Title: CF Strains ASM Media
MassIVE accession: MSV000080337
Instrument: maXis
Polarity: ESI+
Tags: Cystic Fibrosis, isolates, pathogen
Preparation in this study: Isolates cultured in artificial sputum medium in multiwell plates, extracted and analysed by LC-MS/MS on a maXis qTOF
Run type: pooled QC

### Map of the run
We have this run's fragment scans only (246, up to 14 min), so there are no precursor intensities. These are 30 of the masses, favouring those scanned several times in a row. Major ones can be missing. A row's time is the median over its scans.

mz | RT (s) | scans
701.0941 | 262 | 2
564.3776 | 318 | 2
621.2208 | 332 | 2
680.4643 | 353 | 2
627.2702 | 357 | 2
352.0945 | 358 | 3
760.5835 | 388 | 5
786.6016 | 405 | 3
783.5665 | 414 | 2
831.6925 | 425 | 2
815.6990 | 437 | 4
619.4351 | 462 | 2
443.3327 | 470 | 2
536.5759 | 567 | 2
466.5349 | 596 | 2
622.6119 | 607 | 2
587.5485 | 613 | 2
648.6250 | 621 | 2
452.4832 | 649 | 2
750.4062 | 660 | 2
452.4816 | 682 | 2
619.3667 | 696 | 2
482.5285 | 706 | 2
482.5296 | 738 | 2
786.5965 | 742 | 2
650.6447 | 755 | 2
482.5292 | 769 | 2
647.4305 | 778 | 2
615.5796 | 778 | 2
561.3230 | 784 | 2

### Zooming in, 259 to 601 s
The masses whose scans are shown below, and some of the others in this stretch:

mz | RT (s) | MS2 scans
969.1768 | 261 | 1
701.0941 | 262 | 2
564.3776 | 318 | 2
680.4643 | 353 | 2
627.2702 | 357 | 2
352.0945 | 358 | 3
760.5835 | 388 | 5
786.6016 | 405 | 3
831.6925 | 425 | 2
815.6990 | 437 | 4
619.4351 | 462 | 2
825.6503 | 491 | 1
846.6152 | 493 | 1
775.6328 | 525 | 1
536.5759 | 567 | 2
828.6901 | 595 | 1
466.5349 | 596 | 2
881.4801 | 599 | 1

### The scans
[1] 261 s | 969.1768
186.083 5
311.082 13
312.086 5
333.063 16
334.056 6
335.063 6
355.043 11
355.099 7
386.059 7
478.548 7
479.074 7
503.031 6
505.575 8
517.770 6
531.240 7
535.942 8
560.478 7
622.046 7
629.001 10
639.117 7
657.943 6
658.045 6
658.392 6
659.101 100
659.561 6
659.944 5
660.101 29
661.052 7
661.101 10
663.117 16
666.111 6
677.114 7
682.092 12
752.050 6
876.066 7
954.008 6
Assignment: Best ion formula, uncertain: C40H41O28+.

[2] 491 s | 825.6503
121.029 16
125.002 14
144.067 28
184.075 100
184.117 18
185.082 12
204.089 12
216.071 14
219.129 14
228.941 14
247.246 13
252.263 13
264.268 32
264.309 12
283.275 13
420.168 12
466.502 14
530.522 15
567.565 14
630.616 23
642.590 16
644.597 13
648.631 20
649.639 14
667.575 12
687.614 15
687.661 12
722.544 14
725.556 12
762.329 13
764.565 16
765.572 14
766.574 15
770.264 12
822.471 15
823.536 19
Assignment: Tentatively the lipid SM 42:4;O3 (C47H89N2O7P, [M+H]+).
Fragment ions:
- 121.029 = C7H5O2+
- 184.075 = C12H10NO+
- 185.082 = C9H13O4+
- 264.268 = C18H34N+
- 283.275 = C17H35N2O+
- 466.502 = C31H64NO+
- 630.616 = C42H80NO2+
- 644.597 = C42H78NO3+
- 648.631 = C42H82NO3+
- 722.544 = C42H77NO6P+
- 725.556 = C41H78N2O6P+
- 766.574 = C44H81NO7P+ (loss of C3H9N)

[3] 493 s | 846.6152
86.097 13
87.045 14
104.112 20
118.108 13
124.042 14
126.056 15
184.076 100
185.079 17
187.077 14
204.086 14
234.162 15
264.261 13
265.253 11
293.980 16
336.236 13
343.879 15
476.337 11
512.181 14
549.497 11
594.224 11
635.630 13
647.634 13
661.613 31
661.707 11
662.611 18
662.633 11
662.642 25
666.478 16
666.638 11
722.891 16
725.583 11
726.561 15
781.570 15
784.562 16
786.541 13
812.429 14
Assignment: Low-mass fragments fit 87.045 C4H7O2+, 86.097 C5H12N+.

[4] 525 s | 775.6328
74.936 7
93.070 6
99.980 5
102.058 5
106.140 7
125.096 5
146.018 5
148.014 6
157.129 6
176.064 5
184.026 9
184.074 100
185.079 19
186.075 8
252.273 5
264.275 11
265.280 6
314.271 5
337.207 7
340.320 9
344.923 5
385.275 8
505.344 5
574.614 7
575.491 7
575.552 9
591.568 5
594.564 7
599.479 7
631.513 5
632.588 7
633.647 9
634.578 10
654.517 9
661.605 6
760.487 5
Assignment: The ion is C43H88N2O7P+.
Fragment ions:
- 93.070 = C7H9+
- 125.096 = C8H13O+
- 186.075 = C8H12NO4+
- 314.271 = C18H36NO3+
- 340.320 = C21H42NO2+
- 505.344 = C25H50N2O6P+
- 594.564 = C41H72NO+
- 631.513 = C35H72N2O5P+
- 634.578 = C40H76NO4+

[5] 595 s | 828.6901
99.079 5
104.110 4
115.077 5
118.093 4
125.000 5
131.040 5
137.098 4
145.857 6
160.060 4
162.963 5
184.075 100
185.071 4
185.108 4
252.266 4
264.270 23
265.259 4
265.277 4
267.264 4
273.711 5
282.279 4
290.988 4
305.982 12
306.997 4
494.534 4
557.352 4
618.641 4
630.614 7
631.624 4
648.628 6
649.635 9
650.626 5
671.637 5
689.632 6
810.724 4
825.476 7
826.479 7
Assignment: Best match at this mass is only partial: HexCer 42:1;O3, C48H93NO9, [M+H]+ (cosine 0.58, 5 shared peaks).

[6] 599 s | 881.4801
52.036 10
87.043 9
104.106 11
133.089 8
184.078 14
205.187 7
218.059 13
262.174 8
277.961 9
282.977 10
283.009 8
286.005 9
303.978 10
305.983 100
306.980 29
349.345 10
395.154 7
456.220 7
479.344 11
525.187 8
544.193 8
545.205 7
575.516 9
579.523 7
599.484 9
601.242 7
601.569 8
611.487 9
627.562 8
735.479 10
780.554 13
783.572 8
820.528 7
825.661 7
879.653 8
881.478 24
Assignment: Low-mass fragments fit 104.106 C5H14NO+, 87.043 C4H7O2+.

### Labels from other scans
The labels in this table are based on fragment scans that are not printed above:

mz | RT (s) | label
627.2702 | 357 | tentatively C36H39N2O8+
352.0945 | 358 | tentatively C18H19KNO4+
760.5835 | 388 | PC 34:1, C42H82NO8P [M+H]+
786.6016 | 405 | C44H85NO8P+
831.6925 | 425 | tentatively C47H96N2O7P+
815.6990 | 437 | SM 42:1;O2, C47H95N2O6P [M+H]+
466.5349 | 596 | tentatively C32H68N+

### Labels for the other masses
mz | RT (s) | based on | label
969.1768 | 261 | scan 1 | tentatively C40H41O28+
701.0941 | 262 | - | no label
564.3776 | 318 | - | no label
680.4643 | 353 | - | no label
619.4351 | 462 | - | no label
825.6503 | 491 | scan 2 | tentatively SM 42:4;O3, C47H89N2O7P [M+H]+
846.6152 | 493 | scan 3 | no label
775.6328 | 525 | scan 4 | C43H88N2O7P+
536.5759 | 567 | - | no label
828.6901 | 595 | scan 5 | no label
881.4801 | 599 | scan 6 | no label